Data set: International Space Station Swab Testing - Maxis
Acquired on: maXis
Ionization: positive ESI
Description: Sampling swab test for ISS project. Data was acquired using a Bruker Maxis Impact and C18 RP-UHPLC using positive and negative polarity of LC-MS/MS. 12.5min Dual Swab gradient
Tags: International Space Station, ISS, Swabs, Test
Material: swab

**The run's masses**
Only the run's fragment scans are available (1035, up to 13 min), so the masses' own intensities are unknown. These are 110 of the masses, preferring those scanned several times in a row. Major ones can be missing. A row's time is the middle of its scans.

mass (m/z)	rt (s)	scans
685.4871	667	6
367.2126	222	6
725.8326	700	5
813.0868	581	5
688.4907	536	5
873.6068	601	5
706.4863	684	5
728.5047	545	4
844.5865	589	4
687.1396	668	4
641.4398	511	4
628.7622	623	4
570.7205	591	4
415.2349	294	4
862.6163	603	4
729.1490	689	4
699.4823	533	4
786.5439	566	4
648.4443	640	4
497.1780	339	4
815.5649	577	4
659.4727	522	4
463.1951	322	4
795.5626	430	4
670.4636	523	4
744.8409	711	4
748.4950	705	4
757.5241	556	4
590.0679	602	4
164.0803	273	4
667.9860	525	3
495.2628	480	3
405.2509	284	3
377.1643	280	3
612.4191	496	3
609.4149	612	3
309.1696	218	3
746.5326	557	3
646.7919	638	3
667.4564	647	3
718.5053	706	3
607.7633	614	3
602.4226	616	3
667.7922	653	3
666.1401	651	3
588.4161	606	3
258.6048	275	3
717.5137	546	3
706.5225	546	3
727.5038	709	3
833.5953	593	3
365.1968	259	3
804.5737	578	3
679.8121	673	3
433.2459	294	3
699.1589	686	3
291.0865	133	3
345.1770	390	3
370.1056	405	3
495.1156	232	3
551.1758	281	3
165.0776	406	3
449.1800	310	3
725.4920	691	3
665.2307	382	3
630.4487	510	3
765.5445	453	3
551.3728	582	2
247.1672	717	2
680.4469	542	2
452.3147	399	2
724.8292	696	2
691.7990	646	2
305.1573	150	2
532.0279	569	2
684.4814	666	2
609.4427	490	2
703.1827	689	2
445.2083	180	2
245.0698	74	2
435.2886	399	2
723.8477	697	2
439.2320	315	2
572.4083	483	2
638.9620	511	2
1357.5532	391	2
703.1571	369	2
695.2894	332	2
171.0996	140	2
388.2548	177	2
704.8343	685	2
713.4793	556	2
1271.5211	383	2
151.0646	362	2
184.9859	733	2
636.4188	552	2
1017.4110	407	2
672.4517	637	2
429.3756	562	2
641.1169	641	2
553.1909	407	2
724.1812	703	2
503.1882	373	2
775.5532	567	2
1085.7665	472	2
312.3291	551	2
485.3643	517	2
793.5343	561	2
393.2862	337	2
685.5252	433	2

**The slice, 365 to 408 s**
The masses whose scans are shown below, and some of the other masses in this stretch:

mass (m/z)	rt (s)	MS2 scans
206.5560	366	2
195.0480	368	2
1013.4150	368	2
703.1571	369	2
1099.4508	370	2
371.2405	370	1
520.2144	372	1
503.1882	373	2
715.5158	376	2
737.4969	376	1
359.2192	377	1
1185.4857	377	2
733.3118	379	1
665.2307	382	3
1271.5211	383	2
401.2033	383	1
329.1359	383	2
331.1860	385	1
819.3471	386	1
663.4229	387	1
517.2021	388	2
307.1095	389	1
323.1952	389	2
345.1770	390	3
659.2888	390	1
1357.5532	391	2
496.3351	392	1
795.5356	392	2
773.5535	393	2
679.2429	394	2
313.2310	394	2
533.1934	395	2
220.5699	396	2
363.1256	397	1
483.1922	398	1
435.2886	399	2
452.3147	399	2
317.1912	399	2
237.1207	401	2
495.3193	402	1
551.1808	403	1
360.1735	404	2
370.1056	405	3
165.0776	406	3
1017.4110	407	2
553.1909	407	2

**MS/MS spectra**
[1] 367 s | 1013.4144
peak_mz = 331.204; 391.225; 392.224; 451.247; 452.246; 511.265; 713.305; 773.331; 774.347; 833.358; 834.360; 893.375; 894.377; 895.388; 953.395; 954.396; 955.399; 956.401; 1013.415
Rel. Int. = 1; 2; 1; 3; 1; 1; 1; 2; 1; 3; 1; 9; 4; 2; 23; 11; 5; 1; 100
Neutral losses: C2H4O2 to 953.395, C6H12O6 to 833.358. No confident formula. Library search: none.

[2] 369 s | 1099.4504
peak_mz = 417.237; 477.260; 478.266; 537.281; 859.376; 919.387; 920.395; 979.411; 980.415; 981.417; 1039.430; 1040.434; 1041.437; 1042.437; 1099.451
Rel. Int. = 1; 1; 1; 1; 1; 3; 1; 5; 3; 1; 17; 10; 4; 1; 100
Neutral losses: C2H4O2 to 1039.430, C6H12O6 to 919.387. No confident formula. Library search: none.

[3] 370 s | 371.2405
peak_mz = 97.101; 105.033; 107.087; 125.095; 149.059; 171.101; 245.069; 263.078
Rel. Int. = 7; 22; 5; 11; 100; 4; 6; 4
Fragments with one fitting formula: 107.087 C8H11+, 97.101 C7H13+. Formula candidates: C18H36NaO6+ 0.09. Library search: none.

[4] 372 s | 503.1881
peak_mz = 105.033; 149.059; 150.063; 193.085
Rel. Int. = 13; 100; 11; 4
Ion formula C26H31O10+; adduct and structure open. A better scan would help confirm this. Estimated probability 0.90.
Assigned peaks: 105.033 C7H5O+ | 149.059 C9H9O2+ | 193.085 C11H13O3+

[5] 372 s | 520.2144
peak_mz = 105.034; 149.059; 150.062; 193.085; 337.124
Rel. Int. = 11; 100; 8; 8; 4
C26H34NO10+; most likely C26H30O10 as [M+NH4]+. No structure assigned. Estimated probability 0.86. Likely class: Benzene and substituted derivatives. A better scan would help confirm this.
Assigned peaks: 105.034 C7H5O+ | 149.059 C9H9O2+ | 193.085 C11H13O3+
Candidates for C26H30O10 [M+NH4]+, with the chance of each: O=C(CCC(=O)OCCOCCOC(=O)c1ccccc1)OCCOCCOC(=O)c1ccccc1 (in silico), p=19% | other, p=81%

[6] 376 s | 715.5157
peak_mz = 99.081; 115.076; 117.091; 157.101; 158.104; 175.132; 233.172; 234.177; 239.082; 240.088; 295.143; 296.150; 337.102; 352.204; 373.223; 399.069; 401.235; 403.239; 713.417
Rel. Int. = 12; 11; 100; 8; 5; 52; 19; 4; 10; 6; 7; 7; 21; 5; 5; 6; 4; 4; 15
[M+H]+ of C36H74O13; a weak lead is PPG (12), CC(O)COC(C)COC(C)COC(C)COC(C)COC(C)COC(C)COC(C)COC(C)COC(C)COC(C)COC(C)CO or something close to it. Estimated probability 0.53.
Assigned peaks: 99.081 C6H11O+ | 115.076 C6H11O2+ | 117.091 C6H13O2+ | 157.101 C12H13+ | 175.132 C9H19O3+ | 295.143 C12H23O8+ | 373.223 C19H33O7+ | 401.235 C17H37O10+
Candidates for C36H74O13 [M+H]+, with the chance of each: PPG (12), CC(O)COC(C)COC(C)COC(C)COC(C)COC(C)COC(C)COC(C)COC(C)COC(C)COC(C)COC(C)CO, p=37% | other, p=63%

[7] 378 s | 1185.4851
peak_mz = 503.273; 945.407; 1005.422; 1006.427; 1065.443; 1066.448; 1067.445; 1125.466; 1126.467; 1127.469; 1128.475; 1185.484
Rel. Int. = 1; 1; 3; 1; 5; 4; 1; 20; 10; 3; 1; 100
Neutral losses: C2H4O2 to 1125.466, C6H12O6 to 1005.422. No confident formula. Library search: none.

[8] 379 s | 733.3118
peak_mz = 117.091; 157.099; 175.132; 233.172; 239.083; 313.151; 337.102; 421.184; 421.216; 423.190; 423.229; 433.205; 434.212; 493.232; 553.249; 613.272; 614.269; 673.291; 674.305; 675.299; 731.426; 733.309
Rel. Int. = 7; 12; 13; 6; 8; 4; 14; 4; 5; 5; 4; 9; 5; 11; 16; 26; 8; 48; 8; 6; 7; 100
Neutral losses: C2H4O2 to 673.291, C6H12O6 to 553.249. No confident formula. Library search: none.

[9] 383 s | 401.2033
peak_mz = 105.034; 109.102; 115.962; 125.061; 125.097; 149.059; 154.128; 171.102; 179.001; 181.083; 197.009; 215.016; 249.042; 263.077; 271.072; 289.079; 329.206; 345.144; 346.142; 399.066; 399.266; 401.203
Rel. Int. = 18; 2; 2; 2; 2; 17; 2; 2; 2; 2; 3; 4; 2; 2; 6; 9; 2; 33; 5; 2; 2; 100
Neutral losses: C4H8 to 345.144. Fragments with one fitting formula: 109.102 C8H13+. No confident formula. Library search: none.

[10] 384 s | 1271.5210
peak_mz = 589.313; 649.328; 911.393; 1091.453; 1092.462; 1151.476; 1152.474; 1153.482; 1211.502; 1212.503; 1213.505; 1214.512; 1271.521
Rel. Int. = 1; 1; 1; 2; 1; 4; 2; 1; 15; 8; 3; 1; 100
Neutral losses: C2H4O2 to 1211.502, C6H12O6 to 1091.453. No confident formula. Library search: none.

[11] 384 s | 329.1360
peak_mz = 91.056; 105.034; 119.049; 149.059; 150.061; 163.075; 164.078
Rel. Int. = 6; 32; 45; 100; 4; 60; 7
Tentatively 2-(2-benzoyloxyethoxy)ethyl 4-methylbenzoate, Cc1ccc(C(=O)OCCOCCOC(=O)c2ccccc2)cc1 (C19H20O5, [M+H]+). Estimated probability 0.55. Likely class: Benzene and substituted derivatives. A better scan would help confirm this.
Assigned peaks: 91.056 C7H7+ | 105.034 C7H5O+ | 119.049 C8H7O+ | 149.059 C9H9O2+ | 163.075 C10H11O2+
Candidates for C19H20O5 [M+H]+, with the chance of each: 2-(2-benzoyloxyethoxy)ethyl 4-methylbenzoate, Cc1ccc(C(=O)OCCOCCOC(=O)c2ccccc2)cc1, p=55% | other, p=45%

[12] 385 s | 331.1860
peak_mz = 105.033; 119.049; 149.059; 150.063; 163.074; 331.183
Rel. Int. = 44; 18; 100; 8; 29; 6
Best ion formula, uncertain: C18H28NaO4+. This ion alone may not settle the call. Estimated probability 0.78.

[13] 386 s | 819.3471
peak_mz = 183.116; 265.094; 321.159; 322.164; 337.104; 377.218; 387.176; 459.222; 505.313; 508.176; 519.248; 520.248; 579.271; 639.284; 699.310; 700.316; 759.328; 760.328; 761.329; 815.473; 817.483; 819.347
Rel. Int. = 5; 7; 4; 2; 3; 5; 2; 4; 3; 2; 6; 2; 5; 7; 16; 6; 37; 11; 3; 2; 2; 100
Neutral losses: C2H4O2 to 759.328, C6H12O6 to 639.284. No confident formula. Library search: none.

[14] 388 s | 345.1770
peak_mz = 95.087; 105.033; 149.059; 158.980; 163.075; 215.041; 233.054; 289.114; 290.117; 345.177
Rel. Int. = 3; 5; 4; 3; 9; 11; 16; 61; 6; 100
Best ion formula, uncertain: C15H31NaO5P+. A better scan would help confirm this.

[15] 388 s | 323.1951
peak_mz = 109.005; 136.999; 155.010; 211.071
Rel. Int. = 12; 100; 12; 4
Likely butyl 3-dibutoxyphosphorylpropanoate, CCCCOC(=O)CCP(=O)(OCCCC)OCCCC (C15H31O5P, [M+H]+). Estimated probability 0.72. Likely class: Organic phosphonic acids and derivatives.
Assigned peaks: 109.005 C2H6O3P+ | 136.999 C3H6O4P+ | 155.010 C3H8O5P+
Candidates for C15H31O5P [M+H]+, with the chance of each: butyl 3-dibutoxyphosphorylpropanoate, CCCCOC(=O)CCP(=O)(OCCCC)OCCCC, p=72% | other, p=28%

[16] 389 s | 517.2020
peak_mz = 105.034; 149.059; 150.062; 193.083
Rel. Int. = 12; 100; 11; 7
Best ion formula, uncertain: C27H33O10+. This ion alone may not settle the call. Estimated probability 0.62.
Assigned peaks: 105.034 C7H5O+ | 149.059 C9H9O2+

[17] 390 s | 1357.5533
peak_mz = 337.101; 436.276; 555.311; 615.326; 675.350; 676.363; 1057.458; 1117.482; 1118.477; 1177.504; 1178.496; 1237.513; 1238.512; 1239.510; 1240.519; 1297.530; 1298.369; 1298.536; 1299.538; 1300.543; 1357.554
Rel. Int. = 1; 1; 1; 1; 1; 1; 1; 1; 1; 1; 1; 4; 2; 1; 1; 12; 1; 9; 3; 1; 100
Neutral losses: C2H4O2 to 1297.530, C6H12O6 to 1177.504. No confident formula. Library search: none.

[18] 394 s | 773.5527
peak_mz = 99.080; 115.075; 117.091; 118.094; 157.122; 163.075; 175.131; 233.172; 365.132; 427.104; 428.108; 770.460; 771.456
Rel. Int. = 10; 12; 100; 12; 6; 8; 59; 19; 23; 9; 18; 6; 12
Best ion formula, uncertain: C39H81O14+. A better scan would help confirm this.

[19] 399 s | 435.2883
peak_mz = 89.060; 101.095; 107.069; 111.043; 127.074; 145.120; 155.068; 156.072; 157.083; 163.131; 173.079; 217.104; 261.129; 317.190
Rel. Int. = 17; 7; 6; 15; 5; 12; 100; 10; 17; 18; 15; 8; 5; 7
Fragments with one fitting formula: 107.069 C4H11O3+, 89.060 C4H9O2+. Often a marker: 89.060 (polyethylene glycol unit); isomers are possible. No confident formula. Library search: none.

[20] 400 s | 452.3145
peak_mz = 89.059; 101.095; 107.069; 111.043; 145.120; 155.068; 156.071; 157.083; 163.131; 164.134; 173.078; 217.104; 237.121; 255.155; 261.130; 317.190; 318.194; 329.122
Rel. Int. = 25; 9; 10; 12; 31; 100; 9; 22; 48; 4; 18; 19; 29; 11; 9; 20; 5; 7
Fragments with one fitting formula: 107.069 C4H11O3+, 89.059 C4H9O2+. Often a marker: 89.059 (polyethylene glycol unit); isomers are possible. No confident formula. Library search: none.

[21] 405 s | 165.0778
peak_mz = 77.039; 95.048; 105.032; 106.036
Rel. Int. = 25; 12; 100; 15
Formula candidates: C7H9N4O+ 0.83. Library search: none.

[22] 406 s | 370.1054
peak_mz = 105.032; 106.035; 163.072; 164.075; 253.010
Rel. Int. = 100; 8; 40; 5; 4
Formula candidates: C16H18F2N3O3S+ 0.84. If right, neutral C16H17F2N3O3S, [M+H]+. Under C16H18F2N3O3S+: fragment formulas: 253.010 C10H6FN2O3S+, 163.072 C6H12FN2S+. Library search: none.

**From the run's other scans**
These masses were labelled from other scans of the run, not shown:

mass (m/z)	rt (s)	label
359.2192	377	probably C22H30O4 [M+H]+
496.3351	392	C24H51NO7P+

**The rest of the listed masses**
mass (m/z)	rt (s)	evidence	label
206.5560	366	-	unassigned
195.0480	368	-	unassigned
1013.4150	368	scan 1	unassigned
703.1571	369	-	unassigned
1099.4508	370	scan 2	unassigned
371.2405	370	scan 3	unassigned
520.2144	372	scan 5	probably C26H30O10 [M+NH4]+
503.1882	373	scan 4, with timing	probably [M+H]+ of the molecule that gives 520.2144 (C26H30O10)
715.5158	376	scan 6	tentatively PPG (12) or an isomer, C36H74O13 [M+H]+, usually a lab contaminant
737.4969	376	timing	probably [M+Na]+ of the molecule that gives 715.5158 (tentatively PPG (12) or an isomer), usually a lab contaminant
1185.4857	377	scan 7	unassigned
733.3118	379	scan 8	unassigned
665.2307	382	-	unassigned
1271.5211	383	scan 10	unassigned
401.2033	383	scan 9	unassigned
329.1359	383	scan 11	tentatively 2-(2-benzoyloxyethoxy)ethyl 4-methylbenzoate, C19H20O5 [M+H]+, usually a lab contaminant
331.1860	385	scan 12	tentatively C18H28NaO4+
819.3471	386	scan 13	unassigned
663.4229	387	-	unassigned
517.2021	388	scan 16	tentatively C27H33O10+
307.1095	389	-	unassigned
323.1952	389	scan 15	likely butyl 3-dibutoxyphosphorylpropanoate, C15H31O5P [M+H]+, usually a lab contaminant
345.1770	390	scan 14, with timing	probably [M+Na]+ of the molecule that gives 323.1952 (likely butyl 3-dibutoxyphosphorylpropanoate), usually a lab contaminant
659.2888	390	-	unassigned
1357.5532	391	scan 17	unassigned
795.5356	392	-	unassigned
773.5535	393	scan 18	tentatively C39H81O14+
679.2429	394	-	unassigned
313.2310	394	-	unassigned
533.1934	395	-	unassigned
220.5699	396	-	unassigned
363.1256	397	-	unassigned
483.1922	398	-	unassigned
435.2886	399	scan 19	unassigned
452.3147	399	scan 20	unassigned
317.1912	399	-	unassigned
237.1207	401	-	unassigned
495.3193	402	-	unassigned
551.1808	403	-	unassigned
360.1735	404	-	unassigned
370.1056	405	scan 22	unassigned
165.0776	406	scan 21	unassigned
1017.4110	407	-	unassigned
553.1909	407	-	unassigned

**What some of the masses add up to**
- At 372 s, 2 masses probably come from one molecule, C26H30O10: 520.2144 [M+NH4]+ and 503.1882 [M+H]+.
- At 376 s, 2 masses probably come from one molecule, tentatively PPG (12) or an isomer (C36H74O13), usually a lab contaminant: 715.5158 [M+H]+ and 737.4969 [M+Na]+.
- At 389 s, 2 masses probably come from one molecule, likely butyl 3-dibutoxyphosphorylpropanoate (C15H31O5P), usually a lab contaminant: 323.1952 [M+H]+ and 345.1770 [M+Na]+.